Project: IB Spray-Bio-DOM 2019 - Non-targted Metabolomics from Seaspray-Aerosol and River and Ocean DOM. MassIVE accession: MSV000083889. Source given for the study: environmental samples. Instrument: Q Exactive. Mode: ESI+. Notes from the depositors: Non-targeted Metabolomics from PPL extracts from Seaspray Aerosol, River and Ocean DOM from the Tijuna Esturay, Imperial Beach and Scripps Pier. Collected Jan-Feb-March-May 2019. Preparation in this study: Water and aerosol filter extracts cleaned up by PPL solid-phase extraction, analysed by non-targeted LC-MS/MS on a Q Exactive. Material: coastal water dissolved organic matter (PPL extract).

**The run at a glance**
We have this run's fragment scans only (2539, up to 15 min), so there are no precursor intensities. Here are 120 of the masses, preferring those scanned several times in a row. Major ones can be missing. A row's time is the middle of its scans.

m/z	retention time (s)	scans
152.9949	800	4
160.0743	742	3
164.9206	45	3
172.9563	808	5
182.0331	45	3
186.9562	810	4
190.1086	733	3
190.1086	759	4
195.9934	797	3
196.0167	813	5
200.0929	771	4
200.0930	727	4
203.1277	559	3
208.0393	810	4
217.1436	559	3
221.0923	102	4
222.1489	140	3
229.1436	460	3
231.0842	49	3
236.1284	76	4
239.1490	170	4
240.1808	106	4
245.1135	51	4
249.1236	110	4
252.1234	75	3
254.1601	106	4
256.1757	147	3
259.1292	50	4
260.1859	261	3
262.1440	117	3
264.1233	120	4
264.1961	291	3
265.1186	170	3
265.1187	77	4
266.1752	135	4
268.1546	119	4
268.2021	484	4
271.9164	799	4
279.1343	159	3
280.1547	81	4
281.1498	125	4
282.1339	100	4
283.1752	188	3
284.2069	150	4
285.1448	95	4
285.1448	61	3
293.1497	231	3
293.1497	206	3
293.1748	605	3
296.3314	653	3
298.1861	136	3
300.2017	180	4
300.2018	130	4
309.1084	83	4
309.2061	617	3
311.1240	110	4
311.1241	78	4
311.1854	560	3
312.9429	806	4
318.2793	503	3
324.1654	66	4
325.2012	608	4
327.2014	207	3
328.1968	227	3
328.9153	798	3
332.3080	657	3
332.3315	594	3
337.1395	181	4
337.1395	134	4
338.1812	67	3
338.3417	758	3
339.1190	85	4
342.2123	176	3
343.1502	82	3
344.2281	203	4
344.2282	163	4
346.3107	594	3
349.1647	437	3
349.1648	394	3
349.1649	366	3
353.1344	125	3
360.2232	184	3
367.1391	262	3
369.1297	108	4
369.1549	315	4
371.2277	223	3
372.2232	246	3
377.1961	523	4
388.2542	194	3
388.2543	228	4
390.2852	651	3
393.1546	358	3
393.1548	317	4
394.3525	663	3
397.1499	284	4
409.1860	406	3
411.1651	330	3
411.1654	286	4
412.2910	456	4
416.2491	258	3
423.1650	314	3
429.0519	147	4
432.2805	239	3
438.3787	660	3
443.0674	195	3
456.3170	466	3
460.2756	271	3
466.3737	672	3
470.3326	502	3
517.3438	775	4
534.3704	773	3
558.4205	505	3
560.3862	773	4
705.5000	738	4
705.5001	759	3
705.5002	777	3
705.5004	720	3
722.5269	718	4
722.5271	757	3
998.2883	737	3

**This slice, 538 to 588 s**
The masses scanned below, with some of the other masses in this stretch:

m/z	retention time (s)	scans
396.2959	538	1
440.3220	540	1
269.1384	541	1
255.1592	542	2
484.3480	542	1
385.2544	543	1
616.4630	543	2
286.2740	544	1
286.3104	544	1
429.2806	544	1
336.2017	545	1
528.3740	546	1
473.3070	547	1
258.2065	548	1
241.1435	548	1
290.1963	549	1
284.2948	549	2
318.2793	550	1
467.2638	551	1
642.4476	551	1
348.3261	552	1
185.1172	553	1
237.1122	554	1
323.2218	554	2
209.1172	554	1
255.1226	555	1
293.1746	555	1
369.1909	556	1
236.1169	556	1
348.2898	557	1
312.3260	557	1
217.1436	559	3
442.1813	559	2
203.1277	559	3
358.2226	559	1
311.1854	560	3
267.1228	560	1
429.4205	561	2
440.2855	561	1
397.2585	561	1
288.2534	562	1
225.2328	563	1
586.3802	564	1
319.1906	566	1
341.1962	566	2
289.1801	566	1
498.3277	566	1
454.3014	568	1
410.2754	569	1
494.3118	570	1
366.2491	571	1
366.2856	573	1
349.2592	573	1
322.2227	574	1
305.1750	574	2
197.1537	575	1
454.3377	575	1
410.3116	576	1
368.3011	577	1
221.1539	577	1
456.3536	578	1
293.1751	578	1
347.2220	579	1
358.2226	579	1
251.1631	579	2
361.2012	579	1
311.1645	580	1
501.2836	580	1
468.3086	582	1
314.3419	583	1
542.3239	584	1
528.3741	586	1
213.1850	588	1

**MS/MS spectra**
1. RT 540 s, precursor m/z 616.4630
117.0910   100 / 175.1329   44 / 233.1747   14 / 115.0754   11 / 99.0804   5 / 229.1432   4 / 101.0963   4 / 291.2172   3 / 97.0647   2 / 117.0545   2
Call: [M+NH4]+ of C30H62O11: PPG (10), CC(O)COC(C)COC(C)COC(C)COC(C)COC(C)COC(C)COC(C)COC(C)COC(C)CO, or an isomer much like it.
Ranked candidates for C30H62O11 [M+NH4]+:
- PPG (10), CC(O)COC(C)COC(C)COC(C)COC(C)COC(C)COC(C)COC(C)COC(C)COC(C)CO, p=48%
- CC(O)COC(C)COC(C)COC(C)COC(C)COCC(C)OCC(C)OCC(C)OCC(C)OCC(C)O, p=10%
- something else, p=42%
Peak formulas, by exact mass:
- m/z 233.1747 C12H25O4+
- m/z 175.1329 C9H19O3+
- m/z 117.0910 C6H13O2+
- m/z 115.0754 C6H11O2+
- m/z 99.0804 C6H11O+

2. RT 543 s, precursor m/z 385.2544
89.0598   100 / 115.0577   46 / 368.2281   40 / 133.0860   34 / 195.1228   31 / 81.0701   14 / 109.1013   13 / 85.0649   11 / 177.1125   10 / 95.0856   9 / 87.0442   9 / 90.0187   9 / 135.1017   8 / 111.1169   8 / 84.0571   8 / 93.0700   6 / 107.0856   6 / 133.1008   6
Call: Precursor loses NH3 to 368.2281. By mass alone: 135.1017 C6H15O3+, 133.0860 C6H13O3+, 111.1169 C8H15+, 109.1013 C8H13+, 107.0856 C8H11+, 95.0856 C7H11+, 93.0700 C7H9+, 89.0598 C4H9O2+, 87.0442 C4H7O2+, 85.0649 C5H9O+, 81.0701 C6H9+. No formula scored well. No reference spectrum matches.

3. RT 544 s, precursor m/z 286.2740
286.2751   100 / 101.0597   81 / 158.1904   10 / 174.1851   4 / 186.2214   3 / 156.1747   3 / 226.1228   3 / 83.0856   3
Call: Likely formula C17H36NO2 ([M]+, ion C17H36NO2+).
Ranked candidates for C17H36NO2 [M]+:
- CCCCCCCCCC[N+](C)(C)CCCCC(=O)O (in silico), p=19%
- something else, p=81%
Peak formulas, by exact mass:
- m/z 286.2751 C17H36NO2+ precursor
- m/z 174.1851 C10H24NO+
- m/z 158.1904 C10H24N+
- m/z 101.0597 C5H9O2+

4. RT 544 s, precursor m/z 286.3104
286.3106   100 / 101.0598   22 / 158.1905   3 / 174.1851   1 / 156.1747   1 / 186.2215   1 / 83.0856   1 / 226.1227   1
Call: Ion formula probably C18H40NO+.

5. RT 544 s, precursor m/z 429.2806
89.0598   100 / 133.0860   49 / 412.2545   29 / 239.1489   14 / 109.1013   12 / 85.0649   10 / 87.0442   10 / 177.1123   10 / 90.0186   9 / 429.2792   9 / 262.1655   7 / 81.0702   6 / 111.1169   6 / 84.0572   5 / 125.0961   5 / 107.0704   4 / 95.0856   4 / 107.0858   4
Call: Precursor loses NH3 to 412.2545. By mass alone: 133.0860 C6H13O3+, 111.1169 C8H15+, 109.1013 C8H13+, 89.0598 C4H9O2+, 87.0442 C4H7O2+, 85.0649 C5H9O+, 81.0702 C6H9+. Ranked ion formulas (unconfirmed): C18H41N2O9+ 0.38. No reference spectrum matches.

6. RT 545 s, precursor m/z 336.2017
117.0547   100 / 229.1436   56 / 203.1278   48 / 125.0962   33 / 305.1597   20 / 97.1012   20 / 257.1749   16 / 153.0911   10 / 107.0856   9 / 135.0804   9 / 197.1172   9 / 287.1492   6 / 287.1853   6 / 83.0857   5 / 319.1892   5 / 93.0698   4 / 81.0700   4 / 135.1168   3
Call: Likely formula C15H26O7 ([M+NH4]+, ion C15H30NO7+).
Peak formulas, by exact mass:
- m/z 305.1597 C14H25O7+ loss of CH5N
- m/z 287.1492 C14H23O6+
- m/z 257.1749 C14H25O4+ loss of CH5NO3
- m/z 229.1436 C12H21O4+
- m/z 203.1278 C10H19O4+
- m/z 153.0911 C9H13O2+
- m/z 135.0804 C9H11O+
- m/z 125.0962 C8H13O+
- m/z 117.0547 C5H9O3+
- m/z 107.0856 C8H11+
- m/z 97.1012 C7H13+
- m/z 93.0698 C7H9+
- m/z 83.0857 C6H11+

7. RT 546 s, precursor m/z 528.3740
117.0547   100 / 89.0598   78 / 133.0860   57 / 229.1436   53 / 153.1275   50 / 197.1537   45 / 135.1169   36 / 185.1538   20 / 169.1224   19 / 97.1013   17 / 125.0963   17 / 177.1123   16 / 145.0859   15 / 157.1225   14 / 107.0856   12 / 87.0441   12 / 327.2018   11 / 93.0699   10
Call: Likely formula C25H50O10 ([M+NH4]+, ion C25H54NO10+). A better scan would help confirm this.
Ranked candidates for C25H50O10 [M+NH4]+:
- COC(=O)CCCCCCCCCOCCOCCOCCOCCOCCOCCOCCO (in silico), p=10%
- something else, p=90%
Peak formulas, by exact mass:
- m/z 327.2018 C14H31O8+
- m/z 229.1436 C12H21O4+
- m/z 197.1537 C12H21O2+
- m/z 185.1538 C11H21O2+
- m/z 177.1123 C8H17O4+
- m/z 169.1224 C10H17O2+
- m/z 157.1225 C9H17O2+
- m/z 153.1275 C10H17O+
- m/z 145.0859 C7H13O3+
- m/z 135.1169 C10H15+
- m/z 133.0860 C6H13O3+
- m/z 125.0963 C8H13O+
- m/z 117.0547 C5H9O3+
- m/z 107.0856 C8H11+
- m/z 97.1013 C7H13+
- m/z 93.0699 C7H9+
- m/z 89.0598 C4H9O2+
- m/z 87.0441 C4H7O2+

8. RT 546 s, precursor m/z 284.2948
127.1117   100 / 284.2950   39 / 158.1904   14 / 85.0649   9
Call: Composition C18H38NO+; not identified further.
Peak formulas, by exact mass:
- m/z 284.2950 C18H38NO+ precursor
- m/z 158.1904 C10H24N+
- m/z 127.1117 C8H15O+
- m/z 85.0649 C5H9O+

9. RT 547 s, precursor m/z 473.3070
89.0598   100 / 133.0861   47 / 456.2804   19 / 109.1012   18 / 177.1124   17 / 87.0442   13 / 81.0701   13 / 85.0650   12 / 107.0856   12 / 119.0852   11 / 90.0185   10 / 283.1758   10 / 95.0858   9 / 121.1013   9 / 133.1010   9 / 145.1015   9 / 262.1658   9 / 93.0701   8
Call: Precursor loses NH3 to 456.2804. By mass alone: 145.1015 C11H13+, 133.1010 C10H13+, 133.0861 C6H13O3+, 121.1013 C9H13+, 119.0852 C9H11+, 109.1012 C8H13+, 107.0856 C8H11+, 95.0858 C7H11+, 93.0701 C7H9+, 89.0598 C4H9O2+, 87.0442 C4H7O2+, 85.0650 C5H9O+, 81.0701 C6H9+. Ranked ion formulas (unconfirmed): C20H45N2O10+ 0.30. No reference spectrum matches.

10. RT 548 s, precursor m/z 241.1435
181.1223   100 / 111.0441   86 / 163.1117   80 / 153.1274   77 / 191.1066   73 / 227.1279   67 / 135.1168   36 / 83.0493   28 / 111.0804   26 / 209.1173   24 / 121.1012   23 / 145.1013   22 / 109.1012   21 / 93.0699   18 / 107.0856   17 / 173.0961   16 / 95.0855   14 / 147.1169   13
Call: Likely formula C13H20O4 ([M+H]+, ion C13H21O4+).
Ranked candidates for C13H20O4 [M+H]+:
- methyl 7-(3-hydroxy-5-oxocyclopenten-1-yl)heptanoate, COC(=O)CCCCCCC1=CC(O)CC1=O, p=9%
- methyl 7-(2,5-dioxocyclopentyl)heptanoate, COC(=O)CCCCCCC1C(=O)CCC1=O, p=9%
- methyl 7-(2-methyl-5-oxo-2H-furan-4-yl)heptanoate, COC(=O)CCCCCCC1=CC(C)OC1=O, p=4%
- methyl 7-(4-hydroxy-5-oxocyclopenten-1-yl)heptanoate, COC(=O)CCCCCCC1=CCC(O)C1=O, p=4%
- something else, p=74%
Peak formulas, by exact mass:
- m/z 227.1279 C12H19O4+ loss of CH2
- m/z 209.1173 C12H17O3+ loss of CH4O
- m/z 191.1066 C12H15O2+
- m/z 181.1223 C11H17O2+ loss of C2H4O2
- m/z 173.0961 C12H13O+
- m/z 163.1117 C11H15O+ loss of C2H6O3
- m/z 153.1274 C10H17O+ loss of C3H4O3
- m/z 147.1169 C11H15+ loss of C2H6O4
- m/z 145.1013 C11H13+
- m/z 135.1168 C10H15+
- m/z 121.1012 C9H13+
- m/z 111.0804 C7H11O+
- m/z 111.0441 C6H7O2+
- m/z 109.1012 C8H13+
- m/z 107.0856 C8H11+
- m/z 95.0855 C7H11+
- m/z 93.0699 C7H9+
- m/z 83.0493 C5H7O+

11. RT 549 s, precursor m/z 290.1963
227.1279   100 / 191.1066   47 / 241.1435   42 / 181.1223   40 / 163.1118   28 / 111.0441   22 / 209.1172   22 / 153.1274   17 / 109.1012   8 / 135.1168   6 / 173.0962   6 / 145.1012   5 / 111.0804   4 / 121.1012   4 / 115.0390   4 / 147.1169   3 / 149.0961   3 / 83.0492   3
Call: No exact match. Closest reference: 4-Oxododecanedioic acid, O=C(O)CCCCCCCC(=O)CCC(=O)O ([M+NH4]+ 262.1649), shifted by +28.0313 (+C2H4). (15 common, 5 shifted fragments) So [M+NH4]+ of C14H24O5. The link is tentative.
Peak formulas, by exact mass:
- m/z 227.1279 C12H19O4+
- m/z 209.1172 C12H17O3+
- m/z 191.1066 C12H15O2+
- m/z 181.1223 C11H17O2+
- m/z 173.0962 C12H13O+
- m/z 163.1118 C11H15O+
- m/z 153.1274 C10H17O+
- m/z 149.0961 C10H13O+
- m/z 147.1169 C11H15+
- m/z 145.1012 C11H13+
- m/z 135.1168 C10H15+
- m/z 121.1012 C9H13+
- m/z 111.0804 C7H11O+
- m/z 111.0441 C6H7O2+
- m/z 109.1012 C8H13+
- m/z 83.0492 C5H7O+

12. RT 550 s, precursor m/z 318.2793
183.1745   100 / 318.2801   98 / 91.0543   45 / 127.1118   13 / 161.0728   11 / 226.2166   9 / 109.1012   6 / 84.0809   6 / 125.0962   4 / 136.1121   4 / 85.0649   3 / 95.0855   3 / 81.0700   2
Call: Likely formula C21H36NO ([M]+, ion C21H36NO+).
Ranked candidates for C21H36NO [M]+:
- CCCCCCCC(=O)CCCC[N+](C)(C)Cc1ccccc1 (in silico), p=19%
- something else, p=81%
Peak formulas, by exact mass:
- m/z 318.2801 C21H36NO+ precursor
- m/z 226.2166 C14H28NO+ loss of C7H8
- m/z 183.1745 C12H23O+
- m/z 136.1121 C9H14N+
- m/z 127.1118 C8H15O+
- m/z 125.0962 C8H13O+
- m/z 109.1012 C8H13+
- m/z 91.0543 C7H7+
- m/z 84.0809 C5H10N+

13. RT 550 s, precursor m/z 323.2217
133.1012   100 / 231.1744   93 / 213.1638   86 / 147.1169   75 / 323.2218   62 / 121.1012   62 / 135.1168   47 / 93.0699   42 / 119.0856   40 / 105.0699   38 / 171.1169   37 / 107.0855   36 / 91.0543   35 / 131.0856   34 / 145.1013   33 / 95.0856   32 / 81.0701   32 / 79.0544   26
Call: Composition C19H31O4+; not identified further.
Peak formulas, by exact mass:
- m/z 323.2218 C19H31O4+ precursor
- m/z 231.1744 C16H23O+ loss of C3H8O3
- m/z 213.1638 C16H21+
- m/z 171.1169 C13H15+
- m/z 147.1169 C11H15+
- m/z 145.1013 C11H13+
- m/z 135.1168 C10H15+
- m/z 133.1012 C10H13+
- m/z 131.0856 C10H11+
- m/z 121.1012 C9H13+
- m/z 119.0856 C9H11+
- m/z 107.0855 C8H11+
- m/z 105.0699 C8H9+
- m/z 95.0856 C7H11+
- m/z 93.0699 C7H9+
- m/z 91.0543 C7H7+
- m/z 81.0701 C6H9+
- m/z 79.0544 C6H7+

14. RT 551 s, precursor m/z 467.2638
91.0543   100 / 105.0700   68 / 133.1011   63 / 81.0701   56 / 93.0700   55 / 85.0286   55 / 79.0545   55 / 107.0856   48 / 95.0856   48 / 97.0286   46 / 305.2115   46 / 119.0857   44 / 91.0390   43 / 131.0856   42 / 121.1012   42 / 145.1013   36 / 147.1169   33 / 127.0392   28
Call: Likely the lipid MGMG 16:4 (C25H40O9, [M+H-H2O]+).
Peak formulas, by exact mass:
- m/z 305.2115 C19H29O3+
- m/z 147.1169 C11H15+
- m/z 145.1013 C11H13+
- m/z 133.1011 C10H13+
- m/z 131.0856 C10H11+
- m/z 127.0392 C6H7O3+
- m/z 121.1012 C9H13+
- m/z 119.0857 C9H11+
- m/z 107.0856 C8H11+
- m/z 105.0700 C8H9+
- m/z 97.0286 C5H5O2+
- m/z 95.0856 C7H11+
- m/z 93.0700 C7H9+
- m/z 91.0543 C7H7+
- m/z 91.0390 C3H7O3+
- m/z 85.0286 C4H5O2+
- m/z 81.0701 C6H9+
- m/z 79.0545 C6H7+

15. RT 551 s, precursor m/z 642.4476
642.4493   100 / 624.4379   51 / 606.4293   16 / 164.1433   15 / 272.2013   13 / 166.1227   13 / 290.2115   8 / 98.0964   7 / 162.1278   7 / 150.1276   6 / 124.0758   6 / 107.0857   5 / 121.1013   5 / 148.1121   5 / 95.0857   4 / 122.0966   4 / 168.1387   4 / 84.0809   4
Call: Ion formula probably C37H60N3O6+.
Peak formulas, by exact mass:
- m/z 642.4493 C37H60N3O6+ precursor
- m/z 624.4379 C37H58N3O5+ loss of H2O
- m/z 290.2115 C18H28NO2+
- m/z 272.2013 C18H26NO+
- m/z 168.1387 C10H18NO+
- m/z 166.1227 C10H16NO+
- m/z 164.1433 C11H18N+
- m/z 162.1278 C11H16N+
- m/z 150.1276 C10H16N+
- m/z 148.1121 C10H14N+
- m/z 124.0758 C7H10NO+
- m/z 122.0966 C8H12N+
- m/z 121.1013 C9H13+
- m/z 107.0857 C8H11+
- m/z 98.0964 C6H12N+
- m/z 95.0857 C7H11+
- m/z 84.0809 C5H10N+

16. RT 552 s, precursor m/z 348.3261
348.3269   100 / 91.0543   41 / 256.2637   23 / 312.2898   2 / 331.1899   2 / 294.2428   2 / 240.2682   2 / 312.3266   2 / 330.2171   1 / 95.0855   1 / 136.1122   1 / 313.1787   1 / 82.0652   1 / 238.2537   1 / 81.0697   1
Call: Likely formula C23H42NO ([M]+, ion C23H42NO+). Likely class: Benzene and substituted derivatives.
Ranked candidates for C23H42NO [M]+:
- CCCCCCCCCCCCC(O)C[N+](C)(C)Cc1ccccc1 (in silico), p=16%
- something else, p=84%
Peak formulas, by exact mass:
- m/z 348.3269 C23H42NO+ precursor
- m/z 256.2637 C16H34NO+ loss of C7H8
- m/z 240.2682 C16H34N+
- m/z 91.0543 C7H7+

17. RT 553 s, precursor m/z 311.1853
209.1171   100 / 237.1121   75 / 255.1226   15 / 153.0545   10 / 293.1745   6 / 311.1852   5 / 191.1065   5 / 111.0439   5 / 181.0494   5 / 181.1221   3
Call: Likely formula C17H26O5 ([M+H]+, ion C17H27O5+).
Peak formulas, by exact mass:
- m/z 311.1852 C17H27O5+ precursor
- m/z 293.1745 C17H25O4+ loss of H2O
- m/z 255.1226 C13H19O5+ loss of C4H8
- m/z 237.1121 C13H17O4+ loss of C4H10O
- m/z 209.1171 C12H17O3+
- m/z 191.1065 C12H15O2+
- m/z 181.0494 C9H9O4+
- m/z 153.0545 C8H9O3+
- m/z 111.0439 C6H7O2+

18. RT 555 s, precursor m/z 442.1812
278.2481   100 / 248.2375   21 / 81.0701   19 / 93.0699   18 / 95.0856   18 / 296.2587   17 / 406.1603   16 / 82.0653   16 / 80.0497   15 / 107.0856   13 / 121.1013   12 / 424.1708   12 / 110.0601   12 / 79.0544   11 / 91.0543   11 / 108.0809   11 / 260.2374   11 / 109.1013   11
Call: Precursor loses H2O to 424.1708, 2 H2O to 406.1603. By mass alone: 121.1013 C9H13+, 110.0601 C6H8NO+, 109.1013 C8H13+, 108.0809 C7H10N+, 107.0856 C8H11+, 95.0856 C7H11+, 93.0699 C7H9+, 91.0543 C7H7+, 82.0653 C5H8N+, 81.0701 C6H9+, 80.0497 C5H6N+, 79.0544 C6H7+. Ranked ion formulas (unconfirmed): C21H33NO5PS+ 0.18. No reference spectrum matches.

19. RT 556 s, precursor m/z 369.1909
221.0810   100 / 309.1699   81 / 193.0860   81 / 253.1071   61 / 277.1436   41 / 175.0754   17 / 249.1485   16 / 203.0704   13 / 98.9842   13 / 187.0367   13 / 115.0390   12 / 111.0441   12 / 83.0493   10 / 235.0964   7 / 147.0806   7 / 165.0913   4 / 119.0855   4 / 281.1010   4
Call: Likely formula C19H28O7 ([M+H]+, ion C19H29O7+).
Peak formulas, by exact mass:
- m/z 309.1699 C17H25O5+ loss of C2H4O2
- m/z 277.1436 C16H21O4+ loss of C3H8O3
- m/z 253.1071 C13H17O5+
- m/z 249.1485 C15H21O3+
- m/z 235.0964 C13H15O4+
- m/z 221.0810 C12H13O4+
- m/z 193.0860 C11H13O3+
- m/z 175.0754 C11H11O2+
- m/z 165.0913 C10H13O2+
- m/z 147.0806 C10H11O+
- m/z 119.0855 C9H11+
- m/z 115.0390 C5H7O3+
- m/z 111.0441 C6H7O2+
- m/z 83.0493 C5H7O+

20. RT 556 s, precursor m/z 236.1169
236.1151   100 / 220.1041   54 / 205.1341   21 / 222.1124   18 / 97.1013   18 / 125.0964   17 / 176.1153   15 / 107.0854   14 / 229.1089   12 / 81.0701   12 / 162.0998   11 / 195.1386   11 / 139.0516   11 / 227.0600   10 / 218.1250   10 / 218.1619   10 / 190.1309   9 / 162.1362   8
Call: By mass alone: 125.0964 C8H13O+, 107.0854 C8H11+, 97.1013 C7H13+, 81.0701 C6H9+. No formula scored well. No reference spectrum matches.

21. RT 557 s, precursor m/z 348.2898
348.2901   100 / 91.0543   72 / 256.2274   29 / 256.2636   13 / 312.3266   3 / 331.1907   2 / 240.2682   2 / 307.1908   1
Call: Composition C22H38NO2+; not identified further.
Peak formulas, by exact mass:
- m/z 348.2901 C22H38NO2+ precursor
- m/z 256.2636 C16H34NO+ loss of C6H4O
- m/z 256.2274 C15H30NO2+ loss of C7H8
- m/z 91.0543 C7H7+

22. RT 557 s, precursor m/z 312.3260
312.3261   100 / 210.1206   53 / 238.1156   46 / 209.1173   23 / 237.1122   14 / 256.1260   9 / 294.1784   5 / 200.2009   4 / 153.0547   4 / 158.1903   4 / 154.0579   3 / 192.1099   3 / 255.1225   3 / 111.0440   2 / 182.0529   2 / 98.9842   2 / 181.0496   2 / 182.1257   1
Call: Ion formula probably C20H42NO+. Much of the strong signal is not assigned to this ion.

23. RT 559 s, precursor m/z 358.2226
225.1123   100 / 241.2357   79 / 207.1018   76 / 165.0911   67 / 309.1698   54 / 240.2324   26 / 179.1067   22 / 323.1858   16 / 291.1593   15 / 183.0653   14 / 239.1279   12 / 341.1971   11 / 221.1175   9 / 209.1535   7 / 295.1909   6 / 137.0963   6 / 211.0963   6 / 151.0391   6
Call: Composition C18H32NO6+; not identified further.
Peak formulas, by exact mass:
- m/z 341.1971 C18H29O6+ loss of NH3
- m/z 323.1858 C18H27O5+ loss of H2O + NH3
- m/z 309.1698 C17H25O5+
- m/z 295.1909 C17H27O4+ loss of CH5NO2
- m/z 291.1593 C17H23O4+
- m/z 240.2324 C15H30NO+
- m/z 239.1279 C13H19O4+
- m/z 225.1123 C12H17O4+
- m/z 211.0963 C11H15O4+
- m/z 209.1535 C13H21O2+
- m/z 183.0653 C9H11O4+
- m/z 179.1067 C11H15O2+
- m/z 165.0911 C10H13O2+
- m/z 151.0391 C8H7O3+
- m/z 137.0963 C9H13O+

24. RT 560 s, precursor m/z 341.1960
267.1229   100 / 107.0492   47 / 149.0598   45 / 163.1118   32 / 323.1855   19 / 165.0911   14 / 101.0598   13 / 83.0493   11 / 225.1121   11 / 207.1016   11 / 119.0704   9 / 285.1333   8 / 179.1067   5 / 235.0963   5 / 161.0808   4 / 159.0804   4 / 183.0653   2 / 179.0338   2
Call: Composition C18H29O6+; not identified further.
Peak formulas, by exact mass:
- m/z 323.1855 C18H27O5+ loss of H2O
- m/z 285.1333 C14H21O6+ loss of C4H8
- m/z 267.1229 C14H19O5+ loss of C4H10O
- m/z 225.1121 C12H17O4+
- m/z 207.1016 C12H15O3+
- m/z 179.1067 C11H15O2+
- m/z 165.0911 C10H13O2+
- m/z 163.1118 C11H15O+
- m/z 161.0808 C7H13O4+
- m/z 149.0598 C9H9O2+
- m/z 119.0704 C5H11O3+
- m/z 107.0492 C7H7O+
- m/z 101.0598 C5H9O2+
- m/z 83.0493 C5H7O+

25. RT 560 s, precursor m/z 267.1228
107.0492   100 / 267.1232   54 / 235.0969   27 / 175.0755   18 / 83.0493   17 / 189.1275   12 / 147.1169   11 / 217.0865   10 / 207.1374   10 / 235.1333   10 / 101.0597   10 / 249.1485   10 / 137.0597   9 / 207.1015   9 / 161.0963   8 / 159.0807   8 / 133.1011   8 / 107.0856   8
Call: Composition C14H19O5+; not identified further.
Peak formulas, by exact mass:
- m/z 267.1232 C14H19O5+ precursor
- m/z 235.0969 C13H15O4+ loss of CH4O
- m/z 217.0865 C13H13O3+
- m/z 207.1015 C12H15O3+ loss of C2H4O2
- m/z 189.1275 C13H17O+ loss of CH2O4
- m/z 175.0755 C11H11O2+ loss of C3H8O3
- m/z 161.0963 C11H13O+
- m/z 159.0807 C11H11O+
- m/z 147.1169 C11H15+
- m/z 137.0597 C8H9O2+
- m/z 133.1011 C10H13+
- m/z 107.0856 C8H11+
- m/z 107.0492 C7H7O+
- m/z 101.0597 C5H9O2+
- m/z 83.0493 C5H7O+

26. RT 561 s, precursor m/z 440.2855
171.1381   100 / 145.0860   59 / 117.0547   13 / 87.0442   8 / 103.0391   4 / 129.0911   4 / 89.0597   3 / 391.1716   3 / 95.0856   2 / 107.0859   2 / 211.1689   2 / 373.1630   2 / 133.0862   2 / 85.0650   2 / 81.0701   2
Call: Ion formula probably C20H42NO9+. A better scan would help confirm this.
Peak formulas, by exact mass:
- m/z 171.1381 C10H19O2+
- m/z 145.0860 C7H13O3+
- m/z 117.0547 C5H9O3+
- m/z 87.0442 C4H7O2+

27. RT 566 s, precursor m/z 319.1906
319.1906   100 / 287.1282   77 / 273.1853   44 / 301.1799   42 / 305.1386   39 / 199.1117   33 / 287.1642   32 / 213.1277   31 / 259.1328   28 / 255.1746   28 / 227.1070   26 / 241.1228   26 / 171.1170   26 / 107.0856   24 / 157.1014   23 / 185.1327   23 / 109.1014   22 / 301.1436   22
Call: Composition C19H27O4+; not identified further.
Peak formulas, by exact mass:
- m/z 319.1906 C19H27O4+ precursor
- m/z 301.1799 C19H25O3+ loss of H2O
- m/z 287.1642 C18H23O3+ loss of CH4O
- m/z 273.1853 C18H25O2+ loss of CH2O2
- m/z 259.1328 C16H19O3+ loss of C3H8O
- m/z 255.1746 C18H23O+ loss of CH2O2 + H2O
- m/z 241.1228 C16H17O2+
- m/z 213.1277 C15H17O+
- m/z 199.1117 C14H15O+
- m/z 185.1327 C14H17+
- m/z 171.1170 C13H15+
- m/z 157.1014 C12H13+
- m/z 109.1014 C8H13+
- m/z 107.0856 C8H11+

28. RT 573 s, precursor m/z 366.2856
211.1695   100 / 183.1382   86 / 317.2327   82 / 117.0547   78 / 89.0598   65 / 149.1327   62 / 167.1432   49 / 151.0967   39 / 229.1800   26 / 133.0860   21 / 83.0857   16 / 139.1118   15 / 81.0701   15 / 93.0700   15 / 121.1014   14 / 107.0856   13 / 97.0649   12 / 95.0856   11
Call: Composition C18H40NO6+; not identified further.
Peak formulas, by exact mass:
- m/z 317.2327 C17H33O5+
- m/z 183.1382 C11H19O2+
- m/z 167.1432 C11H19O+
- m/z 151.0967 C6H15O4+
- m/z 149.1327 C11H17+
- m/z 139.1118 C9H15O+
- m/z 133.0860 C6H13O3+
- m/z 121.1014 C9H13+
- m/z 117.0547 C5H9O3+
- m/z 107.0856 C8H11+
- m/z 97.0649 C6H9O+
- m/z 95.0856 C7H11+
- m/z 93.0700 C7H9+
- m/z 89.0598 C4H9O2+
- m/z 83.0857 C6H11+
- m/z 81.0701 C6H9+

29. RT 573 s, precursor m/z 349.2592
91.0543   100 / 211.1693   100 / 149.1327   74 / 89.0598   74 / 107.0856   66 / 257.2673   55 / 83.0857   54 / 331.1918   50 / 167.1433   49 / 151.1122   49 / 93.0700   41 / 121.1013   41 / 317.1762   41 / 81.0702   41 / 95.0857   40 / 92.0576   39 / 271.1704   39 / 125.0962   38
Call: Ion formula probably C18H37O6+. This ion alone may not settle the call.
Peak formulas, by exact mass:
- m/z 167.1433 C11H19O+
- m/z 151.1122 C10H15O+
- m/z 149.1327 C11H17+
- m/z 125.0962 C8H13O+
- m/z 121.1013 C9H13+
- m/z 107.0856 C8H11+
- m/z 95.0857 C7H11+
- m/z 93.0700 C7H9+
- m/z 91.0543 C7H7+
- m/z 89.0598 C4H9O2+
- m/z 83.0857 C6H11+
- m/z 81.0702 C6H9+

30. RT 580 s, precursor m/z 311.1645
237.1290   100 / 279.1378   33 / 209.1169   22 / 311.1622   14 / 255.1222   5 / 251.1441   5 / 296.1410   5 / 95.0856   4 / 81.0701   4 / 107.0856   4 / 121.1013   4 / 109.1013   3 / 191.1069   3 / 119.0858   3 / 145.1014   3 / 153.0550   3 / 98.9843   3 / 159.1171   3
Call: Composition C20H23O3+; not identified further.

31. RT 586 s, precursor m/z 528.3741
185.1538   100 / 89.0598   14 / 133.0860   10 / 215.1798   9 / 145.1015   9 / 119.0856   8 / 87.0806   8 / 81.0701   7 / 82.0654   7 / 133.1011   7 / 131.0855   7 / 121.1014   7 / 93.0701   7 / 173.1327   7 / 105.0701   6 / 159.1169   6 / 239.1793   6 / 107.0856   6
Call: Ion formula probably C25H54NO10+. The call may need more than this one scan.
Peak formulas, by exact mass:
- m/z 239.1793 C18H23+
- m/z 215.1798 C16H23+
- m/z 185.1538 C11H21O2+
- m/z 173.1327 C13H17+
- m/z 159.1169 C12H15+
- m/z 145.1015 C11H13+
- m/z 133.1011 C10H13+
- m/z 133.0860 C6H13O3+
- m/z 131.0855 C10H11+
- m/z 121.1014 C9H13+
- m/z 119.0856 C9H11+
- m/z 107.0856 C8H11+
- m/z 105.0701 C8H9+
- m/z 93.0701 C7H9+
- m/z 89.0598 C4H9O2+
- m/z 87.0806 C5H11O+
- m/z 81.0701 C6H9+

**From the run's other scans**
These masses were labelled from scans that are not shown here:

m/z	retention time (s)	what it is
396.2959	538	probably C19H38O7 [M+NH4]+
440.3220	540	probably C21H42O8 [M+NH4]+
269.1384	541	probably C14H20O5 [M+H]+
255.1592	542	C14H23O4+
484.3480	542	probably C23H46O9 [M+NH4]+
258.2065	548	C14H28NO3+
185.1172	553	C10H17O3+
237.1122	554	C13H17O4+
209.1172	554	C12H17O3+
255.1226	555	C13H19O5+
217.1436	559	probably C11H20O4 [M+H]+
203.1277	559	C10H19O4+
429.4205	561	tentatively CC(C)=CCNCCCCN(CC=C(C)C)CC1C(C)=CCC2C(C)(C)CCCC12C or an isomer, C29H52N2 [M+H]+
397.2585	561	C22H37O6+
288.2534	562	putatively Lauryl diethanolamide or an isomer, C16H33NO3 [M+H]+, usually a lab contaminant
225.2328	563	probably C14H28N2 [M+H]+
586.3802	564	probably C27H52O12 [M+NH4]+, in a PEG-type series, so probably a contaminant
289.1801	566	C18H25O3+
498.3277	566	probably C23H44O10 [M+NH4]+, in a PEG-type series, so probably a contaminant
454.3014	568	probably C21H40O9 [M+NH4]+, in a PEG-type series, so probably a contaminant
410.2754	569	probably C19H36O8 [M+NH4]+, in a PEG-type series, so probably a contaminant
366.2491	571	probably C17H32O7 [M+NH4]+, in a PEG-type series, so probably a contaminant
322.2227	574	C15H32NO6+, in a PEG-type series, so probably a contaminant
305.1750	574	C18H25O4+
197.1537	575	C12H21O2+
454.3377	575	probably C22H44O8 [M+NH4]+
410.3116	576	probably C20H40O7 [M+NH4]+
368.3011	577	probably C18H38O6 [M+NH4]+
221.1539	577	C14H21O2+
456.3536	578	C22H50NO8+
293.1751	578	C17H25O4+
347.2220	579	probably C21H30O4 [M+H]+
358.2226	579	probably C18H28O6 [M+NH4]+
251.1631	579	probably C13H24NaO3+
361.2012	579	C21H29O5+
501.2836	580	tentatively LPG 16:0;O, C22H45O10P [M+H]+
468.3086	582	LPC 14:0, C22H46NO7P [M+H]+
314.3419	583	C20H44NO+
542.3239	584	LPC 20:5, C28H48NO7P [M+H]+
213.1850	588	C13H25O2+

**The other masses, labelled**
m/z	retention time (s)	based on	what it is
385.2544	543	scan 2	unlabelled
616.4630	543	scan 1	PPG (10) or an isomer, C30H62O11 [M+NH4]+, usually a lab contaminant
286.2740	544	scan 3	probably C17H36NO2 [M]+
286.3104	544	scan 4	tentatively C18H40NO+
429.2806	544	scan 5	unlabelled
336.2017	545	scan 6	probably C15H26O7 [M+NH4]+
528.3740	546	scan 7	probably C25H50O10 [M+NH4]+
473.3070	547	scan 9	unlabelled
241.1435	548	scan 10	probably C13H20O4 [M+H]+
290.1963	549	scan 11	probably C14H24O5 [M+NH4]+
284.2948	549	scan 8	C18H38NO+
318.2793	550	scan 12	probably C21H36NO [M]+
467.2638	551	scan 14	likely MGMG 16:4, C25H40O9 [M+H-H2O]+
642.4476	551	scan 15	tentatively C37H60N3O6+
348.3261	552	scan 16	probably C23H42NO [M]+
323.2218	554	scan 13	C19H31O4+
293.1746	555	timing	probably [M+H-H2O]+ of the molecule that gives 311.1854 (C17H26O5)
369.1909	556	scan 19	probably C19H28O7 [M+H]+
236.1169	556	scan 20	unlabelled
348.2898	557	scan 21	C22H38NO2+
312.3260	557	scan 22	tentatively C20H42NO+ (the spectrum may be mixed)
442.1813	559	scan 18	unlabelled
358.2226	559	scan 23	C18H32NO6+
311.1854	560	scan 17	probably C17H26O5 [M+H]+
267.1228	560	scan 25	C14H19O5+
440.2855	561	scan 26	tentatively C20H42NO9+
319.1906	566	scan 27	C19H27O4+
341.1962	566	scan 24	C18H29O6+
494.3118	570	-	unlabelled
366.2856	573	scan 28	C18H40NO6+
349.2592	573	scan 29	tentatively C18H37O6+
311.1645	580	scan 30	probably C20H23O3+
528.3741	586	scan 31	tentatively C25H54NO10+

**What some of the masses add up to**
- At 560 s, 2 masses probably come from one molecule, C17H26O5: 311.1854 [M+H]+ and 293.1746 [M+H-H2O]+.